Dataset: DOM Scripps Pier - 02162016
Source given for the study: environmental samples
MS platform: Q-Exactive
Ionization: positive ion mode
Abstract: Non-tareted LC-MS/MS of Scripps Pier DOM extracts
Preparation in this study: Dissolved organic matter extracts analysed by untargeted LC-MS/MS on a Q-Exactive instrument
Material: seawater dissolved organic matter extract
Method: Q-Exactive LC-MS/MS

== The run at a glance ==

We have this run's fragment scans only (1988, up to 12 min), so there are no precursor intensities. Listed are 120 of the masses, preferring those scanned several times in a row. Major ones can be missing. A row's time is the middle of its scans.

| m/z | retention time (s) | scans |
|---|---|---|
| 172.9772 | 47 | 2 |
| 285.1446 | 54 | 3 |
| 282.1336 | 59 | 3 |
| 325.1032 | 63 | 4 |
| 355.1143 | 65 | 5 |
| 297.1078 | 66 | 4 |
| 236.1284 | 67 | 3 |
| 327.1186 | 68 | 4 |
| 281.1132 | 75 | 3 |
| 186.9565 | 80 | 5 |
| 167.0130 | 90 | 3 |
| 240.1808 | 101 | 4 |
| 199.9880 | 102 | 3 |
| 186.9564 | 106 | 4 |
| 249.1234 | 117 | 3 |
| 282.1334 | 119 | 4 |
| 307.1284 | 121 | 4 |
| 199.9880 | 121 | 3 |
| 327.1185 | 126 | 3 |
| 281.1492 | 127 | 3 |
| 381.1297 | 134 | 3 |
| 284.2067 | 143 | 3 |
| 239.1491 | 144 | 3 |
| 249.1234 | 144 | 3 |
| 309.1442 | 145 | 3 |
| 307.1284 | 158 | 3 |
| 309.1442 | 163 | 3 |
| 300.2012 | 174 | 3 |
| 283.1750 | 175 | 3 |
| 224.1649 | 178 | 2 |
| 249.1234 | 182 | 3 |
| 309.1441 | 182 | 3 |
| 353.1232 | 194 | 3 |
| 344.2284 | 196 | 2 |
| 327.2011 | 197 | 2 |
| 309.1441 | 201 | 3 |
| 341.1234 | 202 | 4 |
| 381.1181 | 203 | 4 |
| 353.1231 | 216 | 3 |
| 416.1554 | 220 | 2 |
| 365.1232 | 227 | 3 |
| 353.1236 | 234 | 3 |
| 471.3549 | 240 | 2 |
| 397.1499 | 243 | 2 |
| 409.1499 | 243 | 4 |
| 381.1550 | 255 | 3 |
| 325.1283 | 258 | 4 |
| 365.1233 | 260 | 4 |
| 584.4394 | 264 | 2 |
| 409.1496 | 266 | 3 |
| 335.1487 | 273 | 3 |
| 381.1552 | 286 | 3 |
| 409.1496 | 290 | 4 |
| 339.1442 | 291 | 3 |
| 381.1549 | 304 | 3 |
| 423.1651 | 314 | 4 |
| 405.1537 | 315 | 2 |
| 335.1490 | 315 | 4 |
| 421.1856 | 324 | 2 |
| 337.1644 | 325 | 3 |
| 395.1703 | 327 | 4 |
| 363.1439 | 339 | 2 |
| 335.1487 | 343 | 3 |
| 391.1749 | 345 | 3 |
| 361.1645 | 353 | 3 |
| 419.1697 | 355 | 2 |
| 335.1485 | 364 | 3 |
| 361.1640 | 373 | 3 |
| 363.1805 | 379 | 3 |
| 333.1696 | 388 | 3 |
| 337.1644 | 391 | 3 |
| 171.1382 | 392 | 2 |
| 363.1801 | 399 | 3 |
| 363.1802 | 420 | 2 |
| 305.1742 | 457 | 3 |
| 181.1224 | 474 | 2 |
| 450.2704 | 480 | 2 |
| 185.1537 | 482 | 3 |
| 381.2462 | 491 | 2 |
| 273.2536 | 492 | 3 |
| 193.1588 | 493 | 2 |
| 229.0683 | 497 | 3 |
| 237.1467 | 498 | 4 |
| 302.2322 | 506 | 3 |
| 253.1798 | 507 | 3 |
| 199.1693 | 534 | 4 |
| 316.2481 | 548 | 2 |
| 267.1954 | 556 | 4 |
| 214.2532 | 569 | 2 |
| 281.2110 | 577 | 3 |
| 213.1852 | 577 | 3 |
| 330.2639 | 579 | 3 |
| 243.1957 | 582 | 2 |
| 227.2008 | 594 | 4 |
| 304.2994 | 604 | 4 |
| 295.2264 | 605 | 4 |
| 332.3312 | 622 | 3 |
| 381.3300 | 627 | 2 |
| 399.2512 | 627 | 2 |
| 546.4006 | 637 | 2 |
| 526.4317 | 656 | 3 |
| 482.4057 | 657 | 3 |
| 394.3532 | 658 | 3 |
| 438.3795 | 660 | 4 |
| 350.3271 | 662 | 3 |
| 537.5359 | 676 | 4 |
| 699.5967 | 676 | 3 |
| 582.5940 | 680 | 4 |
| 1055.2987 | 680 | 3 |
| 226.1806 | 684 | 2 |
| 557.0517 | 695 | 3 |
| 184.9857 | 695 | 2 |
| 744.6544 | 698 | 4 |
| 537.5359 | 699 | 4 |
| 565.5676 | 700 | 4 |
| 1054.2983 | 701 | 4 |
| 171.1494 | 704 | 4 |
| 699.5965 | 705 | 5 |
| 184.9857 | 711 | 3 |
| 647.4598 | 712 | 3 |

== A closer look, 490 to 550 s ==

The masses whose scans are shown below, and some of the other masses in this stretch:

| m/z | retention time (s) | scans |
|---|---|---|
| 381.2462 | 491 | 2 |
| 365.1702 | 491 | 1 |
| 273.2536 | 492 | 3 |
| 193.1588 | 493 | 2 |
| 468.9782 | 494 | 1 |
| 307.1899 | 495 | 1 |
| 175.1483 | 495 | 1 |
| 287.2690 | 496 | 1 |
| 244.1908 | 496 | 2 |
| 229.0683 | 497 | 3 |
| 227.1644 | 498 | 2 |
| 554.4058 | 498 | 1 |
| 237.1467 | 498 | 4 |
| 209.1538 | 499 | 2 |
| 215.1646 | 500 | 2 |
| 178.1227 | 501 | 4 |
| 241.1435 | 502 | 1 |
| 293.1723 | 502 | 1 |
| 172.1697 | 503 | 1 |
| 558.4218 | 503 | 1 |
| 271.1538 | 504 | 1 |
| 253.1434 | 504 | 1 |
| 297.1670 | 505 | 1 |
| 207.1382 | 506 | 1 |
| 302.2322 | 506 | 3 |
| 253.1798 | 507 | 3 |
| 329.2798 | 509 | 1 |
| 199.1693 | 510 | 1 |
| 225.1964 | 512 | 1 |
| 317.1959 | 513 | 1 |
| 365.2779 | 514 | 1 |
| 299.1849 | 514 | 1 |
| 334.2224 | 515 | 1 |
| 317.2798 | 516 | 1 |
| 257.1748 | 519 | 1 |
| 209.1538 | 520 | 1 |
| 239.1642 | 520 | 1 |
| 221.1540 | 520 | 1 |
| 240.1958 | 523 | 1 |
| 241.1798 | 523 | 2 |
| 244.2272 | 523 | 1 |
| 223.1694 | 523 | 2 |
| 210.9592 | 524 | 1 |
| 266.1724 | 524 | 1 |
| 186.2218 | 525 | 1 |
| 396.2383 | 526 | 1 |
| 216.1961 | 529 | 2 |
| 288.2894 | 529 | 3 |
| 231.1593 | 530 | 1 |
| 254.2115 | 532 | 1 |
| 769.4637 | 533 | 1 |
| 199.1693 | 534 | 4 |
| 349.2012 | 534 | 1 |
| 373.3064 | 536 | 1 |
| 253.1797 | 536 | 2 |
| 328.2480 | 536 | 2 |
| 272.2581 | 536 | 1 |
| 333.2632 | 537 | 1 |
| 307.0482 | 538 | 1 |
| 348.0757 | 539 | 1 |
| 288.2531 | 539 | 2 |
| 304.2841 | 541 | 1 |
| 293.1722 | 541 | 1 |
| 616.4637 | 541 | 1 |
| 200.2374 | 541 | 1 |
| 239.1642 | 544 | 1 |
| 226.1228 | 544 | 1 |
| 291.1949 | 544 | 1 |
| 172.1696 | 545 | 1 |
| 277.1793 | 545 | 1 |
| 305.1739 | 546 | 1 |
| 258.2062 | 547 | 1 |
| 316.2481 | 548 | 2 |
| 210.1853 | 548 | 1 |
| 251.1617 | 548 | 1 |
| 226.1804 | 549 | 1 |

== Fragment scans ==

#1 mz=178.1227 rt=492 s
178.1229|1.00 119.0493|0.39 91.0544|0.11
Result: Composition C11H16NO+; not identified further. Confidence 1.00.
Peaks:
91.0544: C7H7+ (loss of C4H9NO)
119.0493: C8H7O+ (loss of C3H9N)
178.1229: C11H16NO+ (precursor)

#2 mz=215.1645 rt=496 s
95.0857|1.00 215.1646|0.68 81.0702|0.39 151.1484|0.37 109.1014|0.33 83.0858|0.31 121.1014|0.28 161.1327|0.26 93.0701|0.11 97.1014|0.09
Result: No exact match. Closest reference: 3-Hydroxydecanoic acid, CCCCCCCC(O)CC(=O)O ([M+H]+ 189.1485), shifted by +26.0157 (+C2H2). That gives C12H22O3 ([M+H]+). The formula is firmer than the structure.
Peaks:
81.0702: C6H9+
83.0858: C6H11+
93.0701: C7H9+
95.0857: C7H11+
97.1014: C7H13+
109.1014: C8H13+
121.1014: C9H13+
161.1327: C12H17+ (loss of 3 H2O)
215.1646: C12H23O3+ (precursor)

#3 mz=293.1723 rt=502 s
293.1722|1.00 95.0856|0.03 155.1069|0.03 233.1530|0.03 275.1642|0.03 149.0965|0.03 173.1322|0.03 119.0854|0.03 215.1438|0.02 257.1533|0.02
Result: Ion formula probably C15H26NaO4+. A better scan would help confirm this. Confidence 0.83.
Peaks:
95.0856: C7H11+
119.0854: C9H11+
149.0965: C10H13O+
155.1069: C9H15O2+
173.1322: C13H17+
215.1438: C15H19O+
233.1530: C15H21O2+
293.1722: C15H26NaO4+ (precursor)

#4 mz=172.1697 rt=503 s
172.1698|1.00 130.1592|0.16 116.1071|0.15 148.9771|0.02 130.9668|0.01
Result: Likely formula C10H21NO ([M+H]+, ion C10H22NO+). Confidence 0.98. Class: Carboxylic acids and derivatives.
Chance of each structure for C10H21NO [M+H]+:
N,N-Dibutylacetamide, CCCCN(CCCC)C(C)=O (0.17)
not listed (0.83)
Peaks:
116.1071: C6H14NO+ (loss of C4H8)
130.1592: C8H20N+ (loss of C2H2O)
172.1698: C10H22NO+ (precursor)

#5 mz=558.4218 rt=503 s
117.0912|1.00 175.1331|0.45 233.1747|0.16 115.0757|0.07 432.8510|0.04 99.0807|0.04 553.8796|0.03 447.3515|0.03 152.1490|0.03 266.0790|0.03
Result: Tentatively PPG (9), CC(O)COC(C)COC(C)COC(C)COC(C)COC(C)COC(C)COC(C)COC(C)CO (C27H56O10, [M+NH4]+). Confidence 0.66. Class: Organooxygen compounds.
Chance of each structure for C27H56O10 [M+NH4]+:
PPG (9), CC(O)COC(C)COC(C)COC(C)COC(C)COC(C)COC(C)COC(C)COC(C)CO (0.66)
not listed (0.34)
Peaks:
115.0757: C6H11O2+
117.0912: C6H13O2+
175.1331: C9H19O3+
233.1747: C12H25O4+

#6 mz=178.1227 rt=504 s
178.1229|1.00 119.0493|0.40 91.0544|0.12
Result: Composition C11H16NO+; not identified further. Confidence 1.00.
Peaks:
91.0544: C7H7+ (loss of C4H9NO)
119.0493: C8H7O+ (loss of C3H9N)
178.1229: C11H16NO+ (precursor)

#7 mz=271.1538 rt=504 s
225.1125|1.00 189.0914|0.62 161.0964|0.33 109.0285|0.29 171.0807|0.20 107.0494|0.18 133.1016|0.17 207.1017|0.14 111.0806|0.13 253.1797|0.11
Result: Likely formula C14H22O5 ([M+H]+, ion C14H23O5+). Confidence 0.96.
Peaks:
107.0494: C7H7O+
109.0285: C6H5O2+
111.0806: C7H11O+
133.1016: C10H13+
161.0964: C11H13O+
171.0807: C12H11O+
189.0914: C12H13O2+
207.1017: C12H15O3+
225.1125: C12H17O4+ (loss of C2H6O)

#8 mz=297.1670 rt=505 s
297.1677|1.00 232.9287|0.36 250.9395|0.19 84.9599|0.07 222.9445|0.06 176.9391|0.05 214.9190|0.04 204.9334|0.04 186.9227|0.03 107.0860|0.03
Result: Likely inorganic or metal-containing ion. Confidence 0.80.

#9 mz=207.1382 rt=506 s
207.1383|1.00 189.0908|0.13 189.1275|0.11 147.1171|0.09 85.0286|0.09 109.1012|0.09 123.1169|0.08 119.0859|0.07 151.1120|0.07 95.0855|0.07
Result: Composition C13H19O2+; not identified further. Confidence 1.00.
Peaks:
85.0286: C4H5O2+
95.0855: C7H11+
109.1012: C8H13+ (loss of C5H6O2)
119.0859: C9H11+ (loss of C4H8O2)
123.1169: C9H15+ (loss of C4H4O2)
147.1171: C11H15+ (loss of C2H4O2)
151.1120: C10H15O+ (loss of C3H4O)
189.1275: C13H17O+ (loss of H2O)
207.1383: C13H19O2+ (precursor)

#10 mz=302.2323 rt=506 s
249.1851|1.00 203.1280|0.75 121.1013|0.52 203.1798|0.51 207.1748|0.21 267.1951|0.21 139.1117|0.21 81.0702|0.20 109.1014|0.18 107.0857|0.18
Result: Likely formula C16H28O4 ([M+NH4]+, ion C16H32NO4+). Confidence 0.98.
Peaks:
81.0702: C6H9+
107.0857: C8H11+
109.1014: C8H13+
121.1013: C9H13+
139.1117: C9H15O+
203.1280: C10H19O4+ (loss of C6H13N)
203.1798: C15H23+
207.1748: C14H23O+
249.1851: C16H25O2+ (loss of 2 H2O + NH3)
267.1951: C16H27O3+ (loss of H2O + NH3)

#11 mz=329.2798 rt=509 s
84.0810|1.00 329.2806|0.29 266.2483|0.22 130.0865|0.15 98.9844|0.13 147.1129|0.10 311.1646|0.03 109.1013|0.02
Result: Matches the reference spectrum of Lauroyl Lysine. Formula C18H36N2O3, ion [M+H]+, structure CCCCCCCCCCCC(=O)NCCCCC(N)C(=O)O. Branching and double-bond position are not determined by this spectrum. (Carboxylic acids and derivatives).
Peaks:
84.0810: C5H10N+
130.0865: C6H12NO2+
147.1129: C6H15N2O2+
266.2483: C17H32NO+ (loss of CH5NO2)
329.2806: C18H37N2O3+ (precursor)

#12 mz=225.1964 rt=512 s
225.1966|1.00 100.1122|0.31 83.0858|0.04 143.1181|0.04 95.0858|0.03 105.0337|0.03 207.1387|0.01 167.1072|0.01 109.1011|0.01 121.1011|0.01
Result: [M+H]+ of C13H24N2O: Dicyclohexylurea, O=C(NC1CCCCC1)NC1CCCCC1. Confidence 0.92. Class: Organic carbonic acids and derivatives.
Chance of each structure for C13H24N2O [M+H]+:
Dicyclohexylurea, O=C(NC1CCCCC1)NC1CCCCC1 (0.92)
not listed (0.08)
Peaks:
83.0858: C6H11+ (piece *C1CCCCC1)
95.0858: C7H11+
100.1122: C6H14N+ (piece *NC1CCCCC1)
105.0337: C7H5O+
143.1181: C7H15N2O+ (piece *NC(=O)NC1CCCCC1)
225.1966: C13H25N2O+ (precursor)

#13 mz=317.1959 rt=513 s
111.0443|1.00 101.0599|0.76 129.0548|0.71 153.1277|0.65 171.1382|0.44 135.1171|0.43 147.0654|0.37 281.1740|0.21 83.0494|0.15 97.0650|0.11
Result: Composition C16H29O6+; not identified further. Confidence 1.00.
Peaks:
83.0494: C5H7O+
97.0650: C6H9O+
101.0599: C5H9O2+
111.0443: C6H7O2+
129.0548: C6H9O3+
135.1171: C10H15+
147.0654: C6H11O4+
153.1277: C10H17O+
171.1382: C10H19O2+

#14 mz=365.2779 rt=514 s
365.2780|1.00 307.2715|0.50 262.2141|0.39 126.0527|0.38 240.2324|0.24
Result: [M+Na]+ of C19H38N2O3: Lauramidopropyl betaine, CCCCCCCCCCCC(=O)NCCC[N+](C)(C)CC(=O)[O-], or an isomer much like it. Confidence 0.94. Class: Carboxylic acids and derivatives.
Peaks:
126.0527: C4H9NNaO2+
240.2324: C15H30NO+
262.2141: C15H29NNaO+
307.2715: C17H36N2NaO+ (loss of C2H2O2)
365.2780: C19H38N2NaO3+ (precursor)

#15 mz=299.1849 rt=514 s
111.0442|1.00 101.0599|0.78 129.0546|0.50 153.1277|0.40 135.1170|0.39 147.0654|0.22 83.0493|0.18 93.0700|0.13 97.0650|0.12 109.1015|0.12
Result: Composition C16H27O5+; not identified further. Confidence 1.00.
Peaks:
83.0493: C5H7O+
93.0700: C7H9+
97.0650: C6H9O+
101.0599: C5H9O2+
109.1015: C8H13+
111.0442: C6H7O2+
129.0546: C6H9O3+
135.1170: C10H15+
147.0654: C6H11O4+
153.1277: C10H17O+

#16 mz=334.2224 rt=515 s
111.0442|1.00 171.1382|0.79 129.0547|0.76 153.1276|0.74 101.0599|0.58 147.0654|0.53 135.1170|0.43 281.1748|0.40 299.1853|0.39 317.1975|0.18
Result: Likely formula C16H28O6 ([M+NH4]+, ion C16H32NO6+). Confidence 0.99.
Chance of each structure for C16H28O6 [M+NH4]+:
O=C(O)CCCCCCCCCOC(=O)CCCCC(=O)O (in silico) (0.17)
not listed (0.83)
Peaks:
101.0599: C5H9O2+
111.0442: C6H7O2+
129.0547: C6H9O3+
135.1170: C10H15+
147.0654: C6H11O4+
153.1276: C10H17O+
171.1382: C10H19O2+
281.1748: C16H25O4+ (loss of 2 H2O + NH3)
299.1853: C16H27O5+ (loss of H2O + NH3)
317.1975: C16H29O6+ (loss of NH3)

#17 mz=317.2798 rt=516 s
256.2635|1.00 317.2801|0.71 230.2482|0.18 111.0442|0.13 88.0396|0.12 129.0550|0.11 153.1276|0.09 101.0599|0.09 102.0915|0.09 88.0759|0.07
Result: Composition C17H37N2O3+; not identified further. Confidence 0.97.
Chance of each structure for C17H36N2O3 [M+H]+:
CCCCCCCCCCCCN(CCO)CCOC(N)=O (in silico) (0.11)
not listed (0.89)
Peaks:
88.0396: C3H6NO2+
88.0759: C4H10NO+
101.0599: C5H9O2+
102.0915: C5H12NO+
111.0442: C6H7O2+
129.0550: C6H9O3+
153.1276: C10H17O+
230.2482: C14H32NO+ (loss of C3H5NO2)
256.2635: C16H34NO+ (loss of CH3NO2)
317.2801: C17H37N2O3+ (precursor)

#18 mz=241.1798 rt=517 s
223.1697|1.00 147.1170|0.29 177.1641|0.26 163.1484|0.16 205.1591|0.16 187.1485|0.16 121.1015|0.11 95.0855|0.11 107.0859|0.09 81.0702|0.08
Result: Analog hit: FA 18:2;O | [M+H]+ | delta -56.0626 | -C4H8. Likely C14H24O3, observed as [M+H]+. Most simply C4H8 fewer (shorter chain), position undetermined. The scaffold is a hypothesis.
Peaks:
81.0702: C6H9+
95.0855: C7H11+
107.0859: C8H11+
121.1015: C9H13+
147.1170: C11H15+
163.1484: C12H19+ (loss of C2H6O3)
177.1641: C13H21+ (loss of CH2O2 + H2O)
187.1485: C14H19+ (loss of 3 H2O)
205.1591: C14H21O+ (loss of 2 H2O)
223.1697: C14H23O2+ (loss of H2O)

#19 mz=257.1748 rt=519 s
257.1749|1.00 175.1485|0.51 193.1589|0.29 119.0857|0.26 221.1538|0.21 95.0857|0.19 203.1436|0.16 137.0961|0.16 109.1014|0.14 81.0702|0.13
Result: Tentatively the lipid FA 14:2;O2 (C14H24O4, [M+H]+). Confidence 0.66.
Peaks:
81.0702: C6H9+
95.0857: C7H11+
109.1014: C8H13+
119.0857: C9H11+
137.0961: C9H13O+
175.1485: C13H19+
193.1589: C13H21O+ (loss of CH2O2 + H2O)
203.1436: C14H19O+ (loss of 3 H2O)
221.1538: C14H21O2+ (loss of 2 H2O)
257.1749: C14H25O4+ (precursor)

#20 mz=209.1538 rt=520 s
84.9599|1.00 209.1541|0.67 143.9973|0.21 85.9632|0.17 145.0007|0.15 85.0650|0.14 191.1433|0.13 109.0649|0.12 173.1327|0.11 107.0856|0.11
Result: Composition C13H21O2+; not identified further. A better scan would help confirm this. Much of the strong signal is not assigned to this ion.

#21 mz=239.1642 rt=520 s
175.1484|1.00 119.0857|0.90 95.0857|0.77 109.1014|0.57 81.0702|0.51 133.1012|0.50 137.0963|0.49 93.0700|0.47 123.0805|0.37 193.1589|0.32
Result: Elutes with scan 19, and the two masses fit one molecule, C14H24O4, as [M+H]+ there and [M+H-H2O]+ here. That would make the ion C14H23O3+.
Peaks:
81.0702: C6H9+
93.0700: C7H9+
95.0857: C7H11+
109.1014: C8H13+
119.0857: C9H11+
123.0805: C8H11O+
133.1012: C10H13+
137.0963: C9H13O+
175.1484: C13H19+ (loss of CH2O2 + H2O)
193.1589: C13H21O+ (loss of CH2O2)

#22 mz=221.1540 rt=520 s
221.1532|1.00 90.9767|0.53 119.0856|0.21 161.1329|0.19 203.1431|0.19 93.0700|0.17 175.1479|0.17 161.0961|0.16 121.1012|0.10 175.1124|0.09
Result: Comes out with scan 19, and together they fit one molecule, C14H24O4, as [M+H]+ there and [M+H-2H2O]+ here. That would make the ion C14H21O2+.
Peaks:
93.0700: C7H9+
119.0856: C9H11+
121.1012: C9H13+
161.0961: C11H13O+ (loss of C3H8O)
161.1329: C12H17+ (loss of C2H4O2)
175.1124: C12H15O+ (loss of C2H6O)
175.1479: C13H19+ (loss of CH2O2)
203.1431: C14H19O+ (loss of H2O)
221.1532: C14H21O2+ (precursor)

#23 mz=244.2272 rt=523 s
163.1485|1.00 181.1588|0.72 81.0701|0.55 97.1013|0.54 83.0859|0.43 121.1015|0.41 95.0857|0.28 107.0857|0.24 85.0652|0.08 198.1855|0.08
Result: Composition C14H30NO2+; not identified further. Confidence 0.99.
Peaks:
81.0701: C6H9+
83.0859: C6H11+
85.0652: C5H9O+
95.0857: C7H11+
97.1013: C7H13+
107.0857: C8H11+
121.1015: C9H13+
163.1485: C12H19+
181.1588: C12H21O+
198.1855: C12H24NO+ (loss of C2H6O)

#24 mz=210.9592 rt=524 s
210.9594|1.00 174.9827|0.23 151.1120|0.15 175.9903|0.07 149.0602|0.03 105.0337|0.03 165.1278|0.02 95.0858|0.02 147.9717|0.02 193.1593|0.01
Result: Likely formula C6H5Cl3N2 ([M+H]+, ion C6H6Cl3N2+). Confidence 0.98.
Peaks:
147.9717: C5H4Cl2N+ (loss of CH2ClN)
174.9827: C6H5Cl2N2+ (loss of HCl)
175.9903: C6H6Cl2N2+•
210.9594: C6H6Cl3N2+ (precursor)

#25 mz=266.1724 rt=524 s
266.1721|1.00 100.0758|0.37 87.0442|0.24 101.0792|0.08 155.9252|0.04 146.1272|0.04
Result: Composition C13H25NNaO3+; not identified further. Another ion of the same compound would help confirm this. Confidence 0.90.
Peaks:
87.0442: C4H7O2+
100.0758: C5H10NO+
266.1721: C13H25NNaO3+ (precursor)

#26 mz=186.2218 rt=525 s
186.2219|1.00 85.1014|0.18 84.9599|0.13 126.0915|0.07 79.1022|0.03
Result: Composition C12H28N+; not identified further.

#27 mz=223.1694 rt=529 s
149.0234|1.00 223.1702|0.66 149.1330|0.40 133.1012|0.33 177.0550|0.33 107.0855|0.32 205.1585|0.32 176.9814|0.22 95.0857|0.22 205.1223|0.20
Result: Elutes with scan 18, and the two masses fit one molecule, C14H24O3, as [M+H]+ there and [M+H-H2O]+ here. The ion is then C14H23O2+.
Peaks:
95.0857: C7H11+
107.0855: C8H11+
133.1012: C10H13+ (loss of C4H10O2)
149.1330: C11H17+ (loss of C3H6O2)
205.1585: C14H21O+ (loss of H2O)
223.1702: C14H23O2+ (precursor)

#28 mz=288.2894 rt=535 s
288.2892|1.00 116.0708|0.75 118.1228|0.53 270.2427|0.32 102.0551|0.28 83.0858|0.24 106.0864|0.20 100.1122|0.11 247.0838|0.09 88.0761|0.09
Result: Ion formula probably C17H38NO2+. A better scan would help confirm this.

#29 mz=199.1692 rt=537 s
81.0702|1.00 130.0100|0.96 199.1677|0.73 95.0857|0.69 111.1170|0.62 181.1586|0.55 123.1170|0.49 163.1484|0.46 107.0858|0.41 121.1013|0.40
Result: Neutral losses: H2O to 181.1586, 2 H2O to 163.1484. By mass alone: 123.1170 C9H15+, 111.1170 C8H15+, 95.0857 C7H11+, 81.0702 C6H9+. No confident formula. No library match.

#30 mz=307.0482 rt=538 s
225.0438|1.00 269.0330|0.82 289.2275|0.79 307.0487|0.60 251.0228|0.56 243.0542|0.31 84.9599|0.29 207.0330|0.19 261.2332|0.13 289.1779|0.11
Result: Likely metal adduct ion. Confidence 0.87.

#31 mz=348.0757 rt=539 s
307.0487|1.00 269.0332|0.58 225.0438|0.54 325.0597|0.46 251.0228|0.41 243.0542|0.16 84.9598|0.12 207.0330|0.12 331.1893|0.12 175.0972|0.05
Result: Likely metal adduct ion. Confidence 0.64.

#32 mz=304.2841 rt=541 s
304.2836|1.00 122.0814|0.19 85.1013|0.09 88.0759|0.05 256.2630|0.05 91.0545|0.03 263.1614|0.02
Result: [M+H]+ of C17H37NO3; a weak lead is N,N-bis(2-hydroxyethyl)tridecan-1-amine oxide, CCCCCCCCCCCCC[N+]([O-])(CCO)CCO or something close to it. Confidence 0.63. Class: Organonitrogen compounds.
Peaks:
85.1013: C6H13+
88.0759: C4H10NO+
91.0545: C7H7+
122.0814: C4H12NO3+
256.2630: C16H34NO+ (loss of CH4O2)
304.2836: C17H38NO3+ (precursor)

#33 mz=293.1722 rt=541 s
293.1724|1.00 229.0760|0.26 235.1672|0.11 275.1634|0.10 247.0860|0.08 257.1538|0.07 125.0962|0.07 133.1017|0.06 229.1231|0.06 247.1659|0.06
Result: Composition C15H26NaO4+; not identified further. Another ion of the same compound would help confirm this.

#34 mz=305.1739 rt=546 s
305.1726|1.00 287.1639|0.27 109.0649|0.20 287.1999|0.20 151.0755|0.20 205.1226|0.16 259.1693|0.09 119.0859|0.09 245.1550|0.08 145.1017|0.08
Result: Neutral losses: H2O to 287.1639, CH2O2 to 259.1693. By mass alone: 145.1017 C11H13+, 119.0859 C9H11+, 109.0649 C7H9O+. No confident formula. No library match.

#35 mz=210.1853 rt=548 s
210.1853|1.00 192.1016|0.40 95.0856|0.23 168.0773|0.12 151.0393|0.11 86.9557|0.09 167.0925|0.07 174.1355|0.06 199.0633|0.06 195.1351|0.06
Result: Composition C13H24NO+; not identified further. A better scan would help confirm this.

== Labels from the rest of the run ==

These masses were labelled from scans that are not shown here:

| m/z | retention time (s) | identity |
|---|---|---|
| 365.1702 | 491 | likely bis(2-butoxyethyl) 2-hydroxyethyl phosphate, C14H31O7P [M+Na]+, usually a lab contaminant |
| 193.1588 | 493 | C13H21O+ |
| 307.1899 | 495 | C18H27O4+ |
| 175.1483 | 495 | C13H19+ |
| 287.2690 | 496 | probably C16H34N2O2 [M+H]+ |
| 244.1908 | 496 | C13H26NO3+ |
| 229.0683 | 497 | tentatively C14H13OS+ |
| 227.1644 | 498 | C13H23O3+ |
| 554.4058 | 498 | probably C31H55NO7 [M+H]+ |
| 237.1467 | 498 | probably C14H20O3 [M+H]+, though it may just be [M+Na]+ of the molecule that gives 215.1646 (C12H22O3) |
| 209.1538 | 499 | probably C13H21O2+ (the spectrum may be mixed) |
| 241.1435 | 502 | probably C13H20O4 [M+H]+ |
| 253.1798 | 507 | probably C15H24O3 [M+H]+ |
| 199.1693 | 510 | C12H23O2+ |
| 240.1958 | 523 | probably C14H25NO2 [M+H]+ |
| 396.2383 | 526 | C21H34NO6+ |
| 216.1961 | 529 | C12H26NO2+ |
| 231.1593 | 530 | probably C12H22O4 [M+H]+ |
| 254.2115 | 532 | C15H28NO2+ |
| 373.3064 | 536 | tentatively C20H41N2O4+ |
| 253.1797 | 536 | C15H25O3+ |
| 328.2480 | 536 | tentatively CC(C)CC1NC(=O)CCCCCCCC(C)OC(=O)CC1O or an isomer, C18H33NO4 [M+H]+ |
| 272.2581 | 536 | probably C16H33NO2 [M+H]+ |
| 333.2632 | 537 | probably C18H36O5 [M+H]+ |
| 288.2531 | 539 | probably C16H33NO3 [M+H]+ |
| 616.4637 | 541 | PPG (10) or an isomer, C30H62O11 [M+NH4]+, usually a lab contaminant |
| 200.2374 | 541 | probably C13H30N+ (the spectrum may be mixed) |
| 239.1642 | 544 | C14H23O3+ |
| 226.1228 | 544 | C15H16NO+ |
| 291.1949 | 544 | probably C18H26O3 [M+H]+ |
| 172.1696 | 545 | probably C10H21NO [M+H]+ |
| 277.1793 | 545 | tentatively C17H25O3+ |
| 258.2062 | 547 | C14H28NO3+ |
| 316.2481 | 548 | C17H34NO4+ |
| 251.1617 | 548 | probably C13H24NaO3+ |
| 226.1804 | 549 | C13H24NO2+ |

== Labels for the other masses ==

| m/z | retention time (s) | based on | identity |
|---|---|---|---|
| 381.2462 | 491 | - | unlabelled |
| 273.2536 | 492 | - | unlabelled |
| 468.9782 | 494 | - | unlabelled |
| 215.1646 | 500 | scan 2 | probably C12H22O3 [M+H]+ |
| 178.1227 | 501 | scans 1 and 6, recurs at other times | C11H16NO+ (perhaps background, or a peak's tail) |
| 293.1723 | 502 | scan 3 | tentatively C15H26NaO4+ |
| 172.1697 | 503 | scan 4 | probably C10H21NO [M+H]+ |
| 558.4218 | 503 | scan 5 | tentatively PPG (9), C27H56O10 [M+NH4]+, usually a lab contaminant |
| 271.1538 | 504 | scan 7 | probably C14H22O5 [M+H]+ |
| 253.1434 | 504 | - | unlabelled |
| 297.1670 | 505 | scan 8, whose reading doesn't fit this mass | unlabelled |
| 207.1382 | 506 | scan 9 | C13H19O2+ |
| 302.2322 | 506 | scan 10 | probably C16H28O4 [M+NH4]+ |
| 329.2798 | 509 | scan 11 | putatively Lauroyl Lysine or an isomer, C18H36N2O3 [M+H]+ |
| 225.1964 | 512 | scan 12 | Dicyclohexylurea, C13H24N2O [M+H]+, usually a lab contaminant |
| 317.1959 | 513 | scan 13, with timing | probably [M+H]+ of the molecule that gives 334.2224 (C16H28O6) |
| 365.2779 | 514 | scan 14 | Lauramidopropyl betaine or an isomer, C19H38N2O3 [M+Na]+, usually a lab contaminant |
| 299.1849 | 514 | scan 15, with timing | probably [M+H-H2O]+ of the molecule that gives 334.2224 (C16H28O6) |
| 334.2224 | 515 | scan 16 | probably C16H28O6 [M+NH4]+ |
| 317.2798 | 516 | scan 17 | C17H37N2O3+ |
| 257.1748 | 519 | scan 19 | tentatively FA 14:2;O2, C14H24O4 [M+H]+ |
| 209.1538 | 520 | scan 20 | probably C13H21O2+ (the spectrum may be mixed) |
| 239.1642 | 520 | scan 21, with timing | probably [M+H-H2O]+ of the molecule that gives 257.1748 (tentatively FA 14:2;O2) |
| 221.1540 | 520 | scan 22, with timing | probably [M+H-2H2O]+ of the molecule that gives 257.1748 (tentatively FA 14:2;O2) |
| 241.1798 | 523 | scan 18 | probably C14H24O3 [M+H]+ |
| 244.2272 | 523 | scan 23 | C14H30NO2+ |
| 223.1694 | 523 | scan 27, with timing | probably [M+H-H2O]+ of the molecule that gives 241.1798 (C14H24O3) |
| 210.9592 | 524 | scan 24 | probably C6H5Cl3N2 [M+H]+ |
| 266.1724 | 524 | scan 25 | probably C13H25NNaO3+ |
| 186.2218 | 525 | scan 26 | probably C12H28N+ |
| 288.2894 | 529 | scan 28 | tentatively C17H38NO2+ |
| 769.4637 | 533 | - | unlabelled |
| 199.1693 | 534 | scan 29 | unlabelled |
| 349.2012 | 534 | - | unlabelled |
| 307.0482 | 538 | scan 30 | probably a metal adduct ion |
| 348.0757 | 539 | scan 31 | probably a metal adduct ion |
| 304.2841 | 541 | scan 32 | tentatively N,N-bis(2-hydroxyethyl)tridecan-1-amine oxide or an isomer, C17H37NO3 [M+H]+, usually a lab contaminant |
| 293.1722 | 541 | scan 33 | probably C15H26NaO4+ |
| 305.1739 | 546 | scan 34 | unlabelled |
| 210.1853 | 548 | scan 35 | probably C13H24NO+ |

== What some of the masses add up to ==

- At 515 s, 3 masses probably come from one molecule, C16H28O6: 334.2224 [M+NH4]+, 317.1959 [M+H]+ and 299.1849 [M+H-H2O]+.
- At 519 s, 3 masses probably come from one molecule, tentatively FA 14:2;O2 (C14H24O4): 257.1748 [M+H]+, 239.1642 [M+H-H2O]+ and 221.1540 [M+H-2H2O]+.
- At 523 s, 2 masses probably come from one molecule, C14H24O3: 241.1798 [M+H]+ and 223.1694 [M+H-H2O]+.